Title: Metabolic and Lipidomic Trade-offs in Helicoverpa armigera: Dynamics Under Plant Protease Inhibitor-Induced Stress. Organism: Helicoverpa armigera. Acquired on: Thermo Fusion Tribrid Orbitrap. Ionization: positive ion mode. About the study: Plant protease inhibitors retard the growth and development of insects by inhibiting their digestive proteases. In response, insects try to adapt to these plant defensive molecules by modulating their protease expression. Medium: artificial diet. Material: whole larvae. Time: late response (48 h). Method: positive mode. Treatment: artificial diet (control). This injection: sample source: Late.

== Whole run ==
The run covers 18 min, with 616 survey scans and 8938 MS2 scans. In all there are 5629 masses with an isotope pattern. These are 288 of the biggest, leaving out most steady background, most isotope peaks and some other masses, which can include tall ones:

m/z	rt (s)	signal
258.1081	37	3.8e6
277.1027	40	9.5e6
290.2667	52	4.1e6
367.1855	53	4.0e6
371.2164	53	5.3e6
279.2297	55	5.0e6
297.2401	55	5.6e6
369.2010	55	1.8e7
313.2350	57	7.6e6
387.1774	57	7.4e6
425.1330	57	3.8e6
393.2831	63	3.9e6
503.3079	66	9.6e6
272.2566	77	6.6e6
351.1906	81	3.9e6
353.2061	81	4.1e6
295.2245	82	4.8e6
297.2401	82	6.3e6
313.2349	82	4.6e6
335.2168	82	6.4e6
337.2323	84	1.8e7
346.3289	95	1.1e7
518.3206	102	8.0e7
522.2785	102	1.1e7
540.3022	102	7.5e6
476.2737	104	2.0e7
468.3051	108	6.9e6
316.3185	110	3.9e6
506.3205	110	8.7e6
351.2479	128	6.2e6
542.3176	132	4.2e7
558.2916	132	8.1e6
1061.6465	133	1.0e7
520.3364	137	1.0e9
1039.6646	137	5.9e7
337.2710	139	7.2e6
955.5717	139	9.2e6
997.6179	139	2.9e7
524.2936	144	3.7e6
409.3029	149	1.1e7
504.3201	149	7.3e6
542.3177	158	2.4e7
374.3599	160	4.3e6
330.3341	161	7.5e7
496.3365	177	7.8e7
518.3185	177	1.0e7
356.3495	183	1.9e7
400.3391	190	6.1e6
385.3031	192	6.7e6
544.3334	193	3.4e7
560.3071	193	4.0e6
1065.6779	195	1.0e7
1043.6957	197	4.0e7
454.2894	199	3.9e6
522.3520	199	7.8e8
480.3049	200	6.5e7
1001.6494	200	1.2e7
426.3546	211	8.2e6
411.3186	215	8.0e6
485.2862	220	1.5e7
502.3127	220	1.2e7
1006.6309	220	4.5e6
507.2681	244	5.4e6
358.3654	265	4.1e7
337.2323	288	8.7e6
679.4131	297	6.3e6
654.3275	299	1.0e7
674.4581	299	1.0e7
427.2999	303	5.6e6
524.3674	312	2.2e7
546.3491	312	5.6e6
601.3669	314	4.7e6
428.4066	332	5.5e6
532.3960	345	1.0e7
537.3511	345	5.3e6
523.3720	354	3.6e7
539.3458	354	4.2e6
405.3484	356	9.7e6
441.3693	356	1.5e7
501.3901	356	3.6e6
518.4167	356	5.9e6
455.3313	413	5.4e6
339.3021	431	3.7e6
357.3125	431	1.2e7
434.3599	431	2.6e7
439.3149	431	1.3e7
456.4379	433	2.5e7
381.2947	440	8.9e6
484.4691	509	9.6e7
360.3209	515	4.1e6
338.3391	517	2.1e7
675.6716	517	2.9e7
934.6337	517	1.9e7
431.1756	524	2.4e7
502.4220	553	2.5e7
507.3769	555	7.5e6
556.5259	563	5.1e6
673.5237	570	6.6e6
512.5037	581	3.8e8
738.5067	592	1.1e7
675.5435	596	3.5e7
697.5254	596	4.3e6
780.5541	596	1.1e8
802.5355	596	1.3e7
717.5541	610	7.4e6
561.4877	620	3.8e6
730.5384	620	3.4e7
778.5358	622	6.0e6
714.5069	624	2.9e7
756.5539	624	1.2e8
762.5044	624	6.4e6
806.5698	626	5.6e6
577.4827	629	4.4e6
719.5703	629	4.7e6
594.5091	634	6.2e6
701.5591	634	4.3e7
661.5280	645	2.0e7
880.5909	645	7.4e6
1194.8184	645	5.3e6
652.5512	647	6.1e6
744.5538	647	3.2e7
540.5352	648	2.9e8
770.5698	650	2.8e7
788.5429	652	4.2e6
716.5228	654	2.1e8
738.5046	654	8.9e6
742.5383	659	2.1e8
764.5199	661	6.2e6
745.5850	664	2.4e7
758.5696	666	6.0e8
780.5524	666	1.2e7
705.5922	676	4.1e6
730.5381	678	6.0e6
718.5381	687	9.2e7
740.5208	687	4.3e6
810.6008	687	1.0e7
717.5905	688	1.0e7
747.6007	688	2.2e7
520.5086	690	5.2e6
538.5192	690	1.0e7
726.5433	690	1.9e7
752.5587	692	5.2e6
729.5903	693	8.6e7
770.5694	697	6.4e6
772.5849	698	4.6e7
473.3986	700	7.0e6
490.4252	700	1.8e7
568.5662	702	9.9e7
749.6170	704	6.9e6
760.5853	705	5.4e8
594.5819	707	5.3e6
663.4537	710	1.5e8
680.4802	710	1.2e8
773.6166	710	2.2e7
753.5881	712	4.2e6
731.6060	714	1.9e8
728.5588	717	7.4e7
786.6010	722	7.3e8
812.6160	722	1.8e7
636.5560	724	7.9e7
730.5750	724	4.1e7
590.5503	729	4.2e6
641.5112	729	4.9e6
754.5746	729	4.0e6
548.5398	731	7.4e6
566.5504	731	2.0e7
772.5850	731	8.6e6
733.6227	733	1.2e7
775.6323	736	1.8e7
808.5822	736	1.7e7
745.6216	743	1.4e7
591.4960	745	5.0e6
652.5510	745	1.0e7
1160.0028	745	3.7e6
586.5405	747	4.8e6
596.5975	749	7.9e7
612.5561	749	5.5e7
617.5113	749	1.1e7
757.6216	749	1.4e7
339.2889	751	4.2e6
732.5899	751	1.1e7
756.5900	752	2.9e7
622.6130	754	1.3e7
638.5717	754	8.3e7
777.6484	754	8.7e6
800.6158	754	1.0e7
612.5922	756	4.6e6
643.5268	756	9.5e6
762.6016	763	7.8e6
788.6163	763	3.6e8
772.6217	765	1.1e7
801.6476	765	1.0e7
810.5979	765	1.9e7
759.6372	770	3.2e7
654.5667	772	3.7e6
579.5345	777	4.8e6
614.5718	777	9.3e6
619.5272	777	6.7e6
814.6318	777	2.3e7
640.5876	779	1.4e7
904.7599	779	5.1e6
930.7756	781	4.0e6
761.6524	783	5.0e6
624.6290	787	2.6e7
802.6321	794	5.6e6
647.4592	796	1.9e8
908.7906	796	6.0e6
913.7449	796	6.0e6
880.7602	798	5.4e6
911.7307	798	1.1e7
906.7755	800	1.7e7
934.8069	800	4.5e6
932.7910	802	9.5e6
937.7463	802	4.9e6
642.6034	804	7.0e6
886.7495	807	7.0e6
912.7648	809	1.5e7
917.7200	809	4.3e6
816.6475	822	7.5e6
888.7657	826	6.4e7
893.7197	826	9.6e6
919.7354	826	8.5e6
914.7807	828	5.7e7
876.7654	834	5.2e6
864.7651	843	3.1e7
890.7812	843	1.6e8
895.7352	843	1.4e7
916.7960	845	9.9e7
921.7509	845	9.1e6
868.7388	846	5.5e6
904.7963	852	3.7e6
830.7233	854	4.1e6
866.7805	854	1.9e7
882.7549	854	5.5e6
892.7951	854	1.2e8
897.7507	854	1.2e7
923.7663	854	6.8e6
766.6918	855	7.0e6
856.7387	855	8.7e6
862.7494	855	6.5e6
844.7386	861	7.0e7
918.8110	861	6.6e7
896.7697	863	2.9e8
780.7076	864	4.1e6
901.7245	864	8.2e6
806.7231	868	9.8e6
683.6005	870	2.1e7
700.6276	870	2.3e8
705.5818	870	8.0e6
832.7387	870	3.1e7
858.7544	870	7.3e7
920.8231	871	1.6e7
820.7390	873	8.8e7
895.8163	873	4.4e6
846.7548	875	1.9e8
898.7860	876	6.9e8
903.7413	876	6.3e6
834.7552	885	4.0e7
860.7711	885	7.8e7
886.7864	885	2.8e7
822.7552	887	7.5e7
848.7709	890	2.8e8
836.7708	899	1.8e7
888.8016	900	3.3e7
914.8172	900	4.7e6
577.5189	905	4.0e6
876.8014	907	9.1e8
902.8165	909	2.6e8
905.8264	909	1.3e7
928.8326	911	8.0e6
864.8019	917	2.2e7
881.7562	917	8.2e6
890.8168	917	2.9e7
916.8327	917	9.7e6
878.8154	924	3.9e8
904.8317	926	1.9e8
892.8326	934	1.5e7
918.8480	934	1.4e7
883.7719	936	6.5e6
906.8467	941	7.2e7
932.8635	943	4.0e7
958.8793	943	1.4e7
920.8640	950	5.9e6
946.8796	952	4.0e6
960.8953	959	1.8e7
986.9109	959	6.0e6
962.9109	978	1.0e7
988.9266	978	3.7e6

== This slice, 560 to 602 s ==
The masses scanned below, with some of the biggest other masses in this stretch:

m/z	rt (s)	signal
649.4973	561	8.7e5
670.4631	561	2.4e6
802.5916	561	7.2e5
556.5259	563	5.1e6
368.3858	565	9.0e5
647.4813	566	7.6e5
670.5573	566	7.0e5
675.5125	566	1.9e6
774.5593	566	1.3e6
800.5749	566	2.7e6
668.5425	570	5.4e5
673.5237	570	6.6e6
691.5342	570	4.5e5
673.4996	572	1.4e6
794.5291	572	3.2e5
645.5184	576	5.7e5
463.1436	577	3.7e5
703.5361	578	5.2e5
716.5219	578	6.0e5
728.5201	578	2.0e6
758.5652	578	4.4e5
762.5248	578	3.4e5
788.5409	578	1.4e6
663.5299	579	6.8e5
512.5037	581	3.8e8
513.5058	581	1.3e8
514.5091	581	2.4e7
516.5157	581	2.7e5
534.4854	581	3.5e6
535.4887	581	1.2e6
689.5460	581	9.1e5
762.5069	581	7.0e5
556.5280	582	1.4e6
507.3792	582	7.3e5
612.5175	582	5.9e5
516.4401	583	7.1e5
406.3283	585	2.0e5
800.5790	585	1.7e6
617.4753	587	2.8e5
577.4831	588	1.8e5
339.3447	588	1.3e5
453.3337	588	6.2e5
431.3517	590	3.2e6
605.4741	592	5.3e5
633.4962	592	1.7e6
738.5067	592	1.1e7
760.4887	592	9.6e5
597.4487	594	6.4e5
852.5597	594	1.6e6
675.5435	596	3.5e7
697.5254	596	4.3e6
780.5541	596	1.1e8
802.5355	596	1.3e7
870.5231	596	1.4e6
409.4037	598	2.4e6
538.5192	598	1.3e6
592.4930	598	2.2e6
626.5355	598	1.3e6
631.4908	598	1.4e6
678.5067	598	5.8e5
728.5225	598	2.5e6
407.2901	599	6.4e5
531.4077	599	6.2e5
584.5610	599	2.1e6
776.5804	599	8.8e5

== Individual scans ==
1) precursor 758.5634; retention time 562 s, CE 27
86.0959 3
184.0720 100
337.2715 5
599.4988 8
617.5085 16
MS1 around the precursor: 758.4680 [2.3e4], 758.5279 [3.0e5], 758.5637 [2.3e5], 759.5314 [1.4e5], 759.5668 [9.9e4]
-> Ion C42H81NO8P+, likely [M+H]+ of C42H80NO8P; structure open. Class: Glycerophospholipids. The spectrum may be mixed.
Peak assignments: 617.5085 = C39H69O5+; 599.4988 = C39H67O4+; 337.2715 = C21H37O3+; 184.0720 = C5H15NO4P+

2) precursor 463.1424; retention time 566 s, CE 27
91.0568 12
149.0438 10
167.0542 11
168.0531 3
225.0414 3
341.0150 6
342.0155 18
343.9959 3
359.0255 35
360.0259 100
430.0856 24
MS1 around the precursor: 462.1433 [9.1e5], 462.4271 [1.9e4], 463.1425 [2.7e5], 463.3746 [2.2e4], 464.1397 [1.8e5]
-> Likely siloxane background ion. A better scan would help confirm this.

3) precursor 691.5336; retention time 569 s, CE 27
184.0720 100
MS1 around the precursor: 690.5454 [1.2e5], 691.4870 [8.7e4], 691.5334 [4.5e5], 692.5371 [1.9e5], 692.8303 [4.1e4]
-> Ion C37H76N2O7P+, likely [M+H]+ of C37H75N2O7P; structure open.
Peak assignments: 184.0720 = C5H15NO4P+

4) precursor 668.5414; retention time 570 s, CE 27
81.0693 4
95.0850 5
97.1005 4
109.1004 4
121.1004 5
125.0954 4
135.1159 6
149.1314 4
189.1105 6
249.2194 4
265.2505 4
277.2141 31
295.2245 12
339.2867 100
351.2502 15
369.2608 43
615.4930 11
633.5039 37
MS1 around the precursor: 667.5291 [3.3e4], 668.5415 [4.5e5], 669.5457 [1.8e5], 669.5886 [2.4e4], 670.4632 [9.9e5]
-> Ion formula probably C39H74NO7+.
Peak assignments: 633.5039 = C39H69O6+ (H2O + NH3 lost); 615.4930 = C39H67O5+ (2 H2O + NH3 lost); 369.2608 = C21H37O5+; 351.2502 = C21H35O4+; 339.2867 = C21H39O3+; 295.2245 = C18H31O3+; 277.2141 = C18H29O2+; 189.1105 = C9H17O4+; 135.1159 = C10H15+; 125.0954 = C8H13O+; 121.1004 = C9H13+; 109.1004 = C8H13+; 95.0850 = C7H11+

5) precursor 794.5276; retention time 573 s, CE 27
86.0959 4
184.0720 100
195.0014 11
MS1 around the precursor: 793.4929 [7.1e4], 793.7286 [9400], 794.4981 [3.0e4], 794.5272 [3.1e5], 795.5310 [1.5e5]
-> Likely the lipid PC 36:6;O (C44H76NO9P, [M+H]+).
Peak assignments: 184.0720 = C5H15NO4P+

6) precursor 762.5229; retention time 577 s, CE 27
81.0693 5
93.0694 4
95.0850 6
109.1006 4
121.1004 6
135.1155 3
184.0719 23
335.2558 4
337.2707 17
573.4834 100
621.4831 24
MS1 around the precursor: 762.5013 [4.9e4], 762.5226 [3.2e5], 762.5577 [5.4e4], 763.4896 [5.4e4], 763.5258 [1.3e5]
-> Ion formula C40H77NO10P+; adduct and structure open. Class: Glycerophospholipids.
Peak assignments: 621.4831 = C34H70O7P+; 573.4834 = C37H65O4+; 337.2707 = C21H37O3+; 184.0719 = C5H15NO4P+; 121.1004 = C9H13+; 109.1006 = C8H13+; 95.0850 = C7H11+; 93.0694 = C7H9+; 81.0693 = C6H9+

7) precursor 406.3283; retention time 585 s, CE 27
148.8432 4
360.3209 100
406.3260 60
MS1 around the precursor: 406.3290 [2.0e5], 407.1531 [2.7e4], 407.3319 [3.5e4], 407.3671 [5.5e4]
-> Ion formula C23H45NNaO3+; adduct and structure open. A better scan would help confirm this.
Chance of each structure for C23H45NO3 [M+Na]+: Serinolamide A, CCCCCCCCCCCCCC=CCCC(=O)N(C)C(CO)COC: 0.21; 11-(dodecanoylamino)undecanoic acid, CCCCCCCCCCCC(=O)NCCCCCCCCCCC(=O)O: 0.03; not listed: 0.76
Peak assignments: 406.3260 = C23H45NNaO3+ (precursor); 360.3209 = C22H43NNaO+ (CH2O2 lost)

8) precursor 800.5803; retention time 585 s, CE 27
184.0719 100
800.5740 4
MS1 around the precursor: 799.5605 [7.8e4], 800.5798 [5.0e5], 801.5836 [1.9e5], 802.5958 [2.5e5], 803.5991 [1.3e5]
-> Tentatively the lipid PC 36:3;O (C44H82NO9P, [M+H]+).
Peak assignments: 800.5740 = C44H83NO9P+ (precursor); 184.0719 = C5H15NO4P+

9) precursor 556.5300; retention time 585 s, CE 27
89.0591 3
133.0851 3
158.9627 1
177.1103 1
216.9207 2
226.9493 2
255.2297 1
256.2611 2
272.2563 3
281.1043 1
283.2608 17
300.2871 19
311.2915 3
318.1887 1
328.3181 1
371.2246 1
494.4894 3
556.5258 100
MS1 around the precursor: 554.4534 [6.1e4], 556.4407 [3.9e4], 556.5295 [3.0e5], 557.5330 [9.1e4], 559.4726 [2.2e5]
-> Ion formula probably C34H70NO4+. Class: Fatty Acyls.
Peak assignments: 556.5258 = C34H70NO4+ (precursor); 494.4894 = C32H64NO2+ (C2H6O2 lost); 328.3181 = C20H42NO2+; 311.2915 = C20H39O2+; 300.2871 = C18H38NO2+; 283.2608 = C18H35O2+; 272.2563 = C16H34NO2+; 256.2611 = C16H34NO+; 255.2297 = C16H31O2+

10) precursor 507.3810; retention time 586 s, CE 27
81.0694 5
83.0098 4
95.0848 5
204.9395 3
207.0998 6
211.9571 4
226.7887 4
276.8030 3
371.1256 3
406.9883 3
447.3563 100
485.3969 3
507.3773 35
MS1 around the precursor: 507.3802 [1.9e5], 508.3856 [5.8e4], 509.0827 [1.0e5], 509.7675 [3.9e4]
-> Ion C32H52NaO3+, likely [M+Na]+ of C32H52O3; structure open. Class: Prenol lipids.
Peak assignments: 507.3773 = C32H52NaO3+ (precursor); 447.3563 = C30H48NaO+ (C2H4O2 lost); 207.0998 = C12H15O3+; 95.0848 = C7H11+; 83.0098 = C2H4NaO2+; 81.0694 = C6H9+

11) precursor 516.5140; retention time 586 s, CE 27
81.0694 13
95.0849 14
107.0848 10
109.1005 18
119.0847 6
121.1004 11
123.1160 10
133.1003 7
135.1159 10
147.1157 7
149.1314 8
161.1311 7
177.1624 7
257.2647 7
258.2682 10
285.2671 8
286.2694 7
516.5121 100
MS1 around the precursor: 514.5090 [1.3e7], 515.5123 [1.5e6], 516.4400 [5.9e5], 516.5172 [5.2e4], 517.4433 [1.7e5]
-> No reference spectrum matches. Candidate ion formulas, none certain: C35H66NO+ 0.32. By mass alone: 149.1314 C11H17+, 147.1157 C11H15+, 135.1159 C10H15+, 133.1003 C10H13+, 123.1160 C9H15+, 121.1004 C9H13+, 119.0847 C9H11+, 109.1005 C8H13+, 107.0848 C8H11+, 95.0849 C7H11+, 81.0694 C6H9+. The spectrum may be mixed.

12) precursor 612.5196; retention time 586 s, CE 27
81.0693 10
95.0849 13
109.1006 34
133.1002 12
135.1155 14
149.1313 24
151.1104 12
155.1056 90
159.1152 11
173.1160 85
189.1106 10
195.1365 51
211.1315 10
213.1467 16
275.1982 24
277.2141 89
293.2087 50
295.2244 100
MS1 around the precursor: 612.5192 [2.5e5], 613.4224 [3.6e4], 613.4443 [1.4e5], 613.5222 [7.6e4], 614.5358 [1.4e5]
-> Ion C36H70NO6+, likely [M+NH4]+ of C36H66O6; structure open.
Peak assignments: 295.2244 = C18H31O3+; 293.2087 = C18H29O3+; 277.2141 = C18H29O2+; 275.1982 = C18H27O2+; 213.1467 = C12H21O3+; 211.1315 = C12H19O3+; 195.1365 = C12H19O2+; 189.1106 = C9H17O4+; 173.1160 = C9H17O3+; 159.1152 = C12H15+; 155.1056 = C9H15O2+; 151.1104 = C10H15O+; 149.1313 = C11H17+; 135.1155 = C10H15+; 133.1002 = C10H13+; 109.1006 = C8H13+; 95.0849 = C7H11+; 81.0693 = C6H9+

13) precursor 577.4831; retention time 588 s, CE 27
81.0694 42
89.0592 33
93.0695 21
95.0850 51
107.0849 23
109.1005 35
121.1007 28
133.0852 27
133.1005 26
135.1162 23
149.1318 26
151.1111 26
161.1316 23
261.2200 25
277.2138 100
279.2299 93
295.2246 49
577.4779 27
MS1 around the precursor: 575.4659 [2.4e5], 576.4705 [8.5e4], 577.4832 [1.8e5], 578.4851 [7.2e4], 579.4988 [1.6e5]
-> Ion formula probably C36H65O5+.
Peak assignments: 577.4779 = C36H65O5+ (precursor); 295.2246 = C18H31O3+; 279.2299 = C18H31O2+; 277.2138 = C18H29O2+; 261.2200 = C18H29O+; 161.1316 = C12H17+; 151.1111 = C10H15O+; 149.1318 = C11H17+; 135.1162 = C10H15+; 133.1005 = C10H13+; 121.1007 = C9H13+; 109.1005 = C8H13+; 107.0849 = C8H11+; 95.0850 = C7H11+; 93.0695 = C7H9+; 81.0694 = C6H9+

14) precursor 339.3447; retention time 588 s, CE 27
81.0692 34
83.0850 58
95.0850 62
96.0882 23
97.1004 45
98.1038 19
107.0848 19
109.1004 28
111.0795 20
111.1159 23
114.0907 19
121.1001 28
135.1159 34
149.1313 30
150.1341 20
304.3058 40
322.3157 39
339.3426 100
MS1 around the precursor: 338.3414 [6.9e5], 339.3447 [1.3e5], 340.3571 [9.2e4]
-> Tentatively the lipid FA 22:1 amide (C22H43NO, [M+H]+). The selected precursor is its M+1 isotope peak.

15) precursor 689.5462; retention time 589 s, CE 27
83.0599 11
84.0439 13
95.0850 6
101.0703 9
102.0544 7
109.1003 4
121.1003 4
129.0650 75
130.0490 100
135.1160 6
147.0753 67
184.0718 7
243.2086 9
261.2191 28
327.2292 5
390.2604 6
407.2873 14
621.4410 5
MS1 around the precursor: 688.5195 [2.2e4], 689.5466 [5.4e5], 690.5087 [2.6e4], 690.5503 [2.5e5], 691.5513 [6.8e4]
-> Ion C41H73N2O6+, likely [M+H]+ of C41H72N2O6; structure open. Class: Carboxylic acids and derivatives.
Chance of each structure for C41H72N2O6 [M+H]+: CCCCCCCCC=CCCCCCCCC(=O)OC(C)CCCC=CCC=CCCCCCCCC(=O)NC(CCC(N)=O)C(=O)O (in silico): 0.07; CCCCCC=CCC=CC(CCCCCCC(=O)NC(CCC(N)=O)C(=O)O)OC(=O)CCCCCCCC=CCCCCCCCC (in silico): 0.05; not listed: 0.88
Peak assignments: 407.2873 = C23H39N2O4+; 390.2604 = C23H36NO4+; 327.2292 = C22H31O2+; 261.2191 = C18H29O+; 243.2086 = C18H27+; 147.0753 = C5H11N2O3+; 135.1160 = C10H15+; 130.0490 = C5H8NO3+; 129.0650 = C5H9N2O2+; 121.1003 = C9H13+; 109.1003 = C8H13+; 102.0544 = C4H8NO2+; 101.0703 = C4H9N2O+; 95.0850 = C7H11+; 84.0439 = C4H6NO+; 83.0599 = C4H7N2+

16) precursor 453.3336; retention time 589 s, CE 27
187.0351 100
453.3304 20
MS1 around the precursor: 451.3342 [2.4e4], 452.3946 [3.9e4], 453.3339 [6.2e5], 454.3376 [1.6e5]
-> Ion C28H46NaO3+, likely [M+Na]+ of C28H46O3; structure open. Another ion of the same compound would help confirm this.
Peak assignments: 453.3304 = C28H46NaO3+ (precursor); 187.0351 = C9H8NaO3+

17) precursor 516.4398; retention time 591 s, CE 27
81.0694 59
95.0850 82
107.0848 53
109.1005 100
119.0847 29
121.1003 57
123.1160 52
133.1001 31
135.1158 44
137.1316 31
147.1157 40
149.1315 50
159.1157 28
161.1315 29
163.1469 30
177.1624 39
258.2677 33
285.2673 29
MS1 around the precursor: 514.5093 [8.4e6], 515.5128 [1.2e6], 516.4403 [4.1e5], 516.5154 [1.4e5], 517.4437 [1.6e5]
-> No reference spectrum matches. Candidate ion formulas, none certain: C33H58NO3+ 0.48. By mass alone: 163.1469 C12H19+, 161.1315 C12H17+, 159.1157 C12H15+, 149.1315 C11H17+, 147.1157 C11H15+, 137.1316 C10H17+, 135.1158 C10H15+, 133.1001 C10H13+, 123.1160 C9H15+, 121.1003 C9H13+, 119.0847 C9H11+, 109.1005 C8H13+, 107.0848 C8H11+, 95.0850 C7H11+, 81.0694 C6H9+.

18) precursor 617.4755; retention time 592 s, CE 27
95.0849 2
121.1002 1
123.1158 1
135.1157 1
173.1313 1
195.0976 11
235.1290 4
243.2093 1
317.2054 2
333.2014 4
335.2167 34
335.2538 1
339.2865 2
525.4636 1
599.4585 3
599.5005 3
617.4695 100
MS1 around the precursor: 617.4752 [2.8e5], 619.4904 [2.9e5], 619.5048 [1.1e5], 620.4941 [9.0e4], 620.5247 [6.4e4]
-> Ion C36H66NaO6+, likely [M+Na]+ of C36H66O6; structure open. A better scan would help confirm this.
Peak assignments: 617.4695 = C36H66NaO6+ (precursor); 599.4585 = C36H64NaO5+ (H2O lost); 317.2054 = C18H30NaO3+; 235.1290 = C12H20NaO3+; 195.0976 = C9H16NaO3+; 95.0849 = C7H11+

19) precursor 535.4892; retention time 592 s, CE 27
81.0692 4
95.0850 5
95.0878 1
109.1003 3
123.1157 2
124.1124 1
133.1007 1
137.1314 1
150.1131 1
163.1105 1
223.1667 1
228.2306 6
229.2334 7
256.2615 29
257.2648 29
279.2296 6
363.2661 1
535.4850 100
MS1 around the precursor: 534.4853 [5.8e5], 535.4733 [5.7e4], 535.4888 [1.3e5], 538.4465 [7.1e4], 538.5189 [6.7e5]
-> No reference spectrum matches. No confident formula. By mass alone: 109.1003 C8H13+, 95.0850 C7H11+, 81.0692 C6H9+.

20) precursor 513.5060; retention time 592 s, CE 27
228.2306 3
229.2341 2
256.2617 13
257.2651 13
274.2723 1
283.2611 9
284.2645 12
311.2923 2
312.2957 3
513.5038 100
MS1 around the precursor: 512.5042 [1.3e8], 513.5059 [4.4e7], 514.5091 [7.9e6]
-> Ion formula C32H66NO3+; adduct and structure open. The selected precursor is its M+1 isotope peak.

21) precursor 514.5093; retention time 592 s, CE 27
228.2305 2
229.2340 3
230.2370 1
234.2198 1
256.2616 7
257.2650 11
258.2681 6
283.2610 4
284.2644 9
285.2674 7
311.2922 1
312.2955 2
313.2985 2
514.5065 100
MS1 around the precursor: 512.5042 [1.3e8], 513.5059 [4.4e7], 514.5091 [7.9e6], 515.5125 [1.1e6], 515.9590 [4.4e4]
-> Ion formula probably C32H66NO3+. The selected precursor is its M+2 isotope peak.

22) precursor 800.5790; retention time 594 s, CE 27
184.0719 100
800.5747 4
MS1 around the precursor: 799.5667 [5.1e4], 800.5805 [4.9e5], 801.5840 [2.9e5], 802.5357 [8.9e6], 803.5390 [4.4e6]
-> Tentatively the lipid PC 36:3;O (C44H82NO9P, [M+H]+).
Peak assignments: 800.5747 = C44H83NO9P+ (precursor); 184.0719 = C5H15NO4P+

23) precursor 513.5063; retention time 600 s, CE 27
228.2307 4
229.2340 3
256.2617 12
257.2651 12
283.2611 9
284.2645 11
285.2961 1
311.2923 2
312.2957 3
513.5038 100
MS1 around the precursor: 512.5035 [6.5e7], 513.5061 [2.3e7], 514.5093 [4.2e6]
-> Ion formula C32H66NO3+; adduct and structure open. The selected precursor is its M+1 isotope peak.

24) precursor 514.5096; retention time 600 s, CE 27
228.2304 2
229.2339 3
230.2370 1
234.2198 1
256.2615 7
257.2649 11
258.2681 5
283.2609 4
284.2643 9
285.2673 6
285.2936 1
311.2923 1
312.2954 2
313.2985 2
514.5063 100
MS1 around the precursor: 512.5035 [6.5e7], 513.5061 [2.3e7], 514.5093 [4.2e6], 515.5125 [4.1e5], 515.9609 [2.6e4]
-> Ion formula probably C32H66NO3+. The selected precursor is its M+2 isotope peak.

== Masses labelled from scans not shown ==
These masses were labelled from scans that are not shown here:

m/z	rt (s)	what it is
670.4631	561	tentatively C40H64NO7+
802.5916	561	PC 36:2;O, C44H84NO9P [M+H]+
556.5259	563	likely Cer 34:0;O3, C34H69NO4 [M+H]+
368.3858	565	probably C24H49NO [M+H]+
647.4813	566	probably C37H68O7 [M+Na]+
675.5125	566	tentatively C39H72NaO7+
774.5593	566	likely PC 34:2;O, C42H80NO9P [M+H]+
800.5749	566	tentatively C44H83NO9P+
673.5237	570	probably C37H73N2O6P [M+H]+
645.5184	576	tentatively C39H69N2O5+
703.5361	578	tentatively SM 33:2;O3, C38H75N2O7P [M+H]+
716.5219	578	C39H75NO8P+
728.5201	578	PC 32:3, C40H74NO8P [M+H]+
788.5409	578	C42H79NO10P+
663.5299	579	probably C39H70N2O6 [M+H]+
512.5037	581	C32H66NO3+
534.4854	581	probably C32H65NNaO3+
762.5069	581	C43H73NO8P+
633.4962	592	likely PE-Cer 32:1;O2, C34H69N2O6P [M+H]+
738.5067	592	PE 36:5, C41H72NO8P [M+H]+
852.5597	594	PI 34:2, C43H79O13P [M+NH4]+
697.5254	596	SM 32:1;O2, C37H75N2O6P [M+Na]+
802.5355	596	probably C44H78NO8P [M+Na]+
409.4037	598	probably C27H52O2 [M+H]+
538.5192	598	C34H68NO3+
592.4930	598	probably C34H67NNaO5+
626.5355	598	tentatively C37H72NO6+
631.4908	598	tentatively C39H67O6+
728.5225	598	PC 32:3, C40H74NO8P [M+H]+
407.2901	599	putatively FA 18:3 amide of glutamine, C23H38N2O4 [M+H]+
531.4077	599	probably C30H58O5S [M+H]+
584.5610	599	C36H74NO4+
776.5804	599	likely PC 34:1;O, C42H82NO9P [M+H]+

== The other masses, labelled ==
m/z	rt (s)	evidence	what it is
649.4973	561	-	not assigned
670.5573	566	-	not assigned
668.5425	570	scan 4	tentatively C39H74NO7+
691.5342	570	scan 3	probably C37H75N2O7P [M+H]+
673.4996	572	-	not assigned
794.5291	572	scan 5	likely PC 36:6;O, C44H76NO9P [M+H]+
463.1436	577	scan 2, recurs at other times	probably a siloxane background ion (perhaps background, or a peak's tail)
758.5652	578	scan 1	probably C42H80NO8P [M+H]+ (the spectrum may be mixed)
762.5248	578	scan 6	C40H77NO10P+
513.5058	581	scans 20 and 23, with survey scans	probably an isotope peak of 512.5037
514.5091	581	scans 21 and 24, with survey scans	probably an isotope peak of 512.5037
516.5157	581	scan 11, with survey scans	probably an isotope peak of 512.5037
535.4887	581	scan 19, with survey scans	probably an isotope peak of 534.4854
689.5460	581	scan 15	probably C41H72N2O6 [M+H]+
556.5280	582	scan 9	tentatively C34H70NO4+
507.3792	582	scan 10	probably C32H52O3 [M+Na]+
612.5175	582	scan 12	probably C36H66O6 [M+NH4]+
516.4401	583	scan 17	not assigned
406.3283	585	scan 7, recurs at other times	probably C23H45NNaO3+ (perhaps background, or a peak's tail)
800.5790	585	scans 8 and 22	tentatively PC 36:3;O, C44H82NO9P [M+H]+
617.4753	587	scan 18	probably C36H66O6 [M+Na]+
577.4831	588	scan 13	tentatively C36H65O5+
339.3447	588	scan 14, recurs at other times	perhaps an isotope peak of C22H44NO+ (perhaps background, or a peak's tail)
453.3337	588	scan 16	probably C28H46O3 [M+Na]+
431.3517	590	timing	probably [M+H]+ of the molecule that gives 453.3337 (C28H46O3)
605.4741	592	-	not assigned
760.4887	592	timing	probably [M+Na]+ of the molecule that gives 738.5067 (PE 36:5)
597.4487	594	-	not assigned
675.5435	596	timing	probably [M+H]+ of the molecule that gives 697.5254 (SM 32:1;O2)
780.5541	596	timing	probably [M+H]+ of the molecule that gives 802.5355 (C44H78NO8P)
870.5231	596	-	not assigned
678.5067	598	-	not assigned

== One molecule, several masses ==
- At 588 s, 2 masses probably come from one molecule, C28H46O3: 453.3337 [M+Na]+ and 431.3517 [M+H]+.
- At 592 s, 2 masses probably come from one molecule, PE 36:5 (C41H72NO8P): 738.5067 [M+H]+ and 760.4887 [M+Na]+.
- At 596 s, 2 masses probably come from one molecule, SM 32:1;O2 (C37H75N2O6P): 697.5254 [M+Na]+ and 675.5435 [M+H]+.
- At 596 s, 2 masses probably come from one molecule, C44H78NO8P: 802.5355 [M+Na]+ and 780.5541 [M+H]+.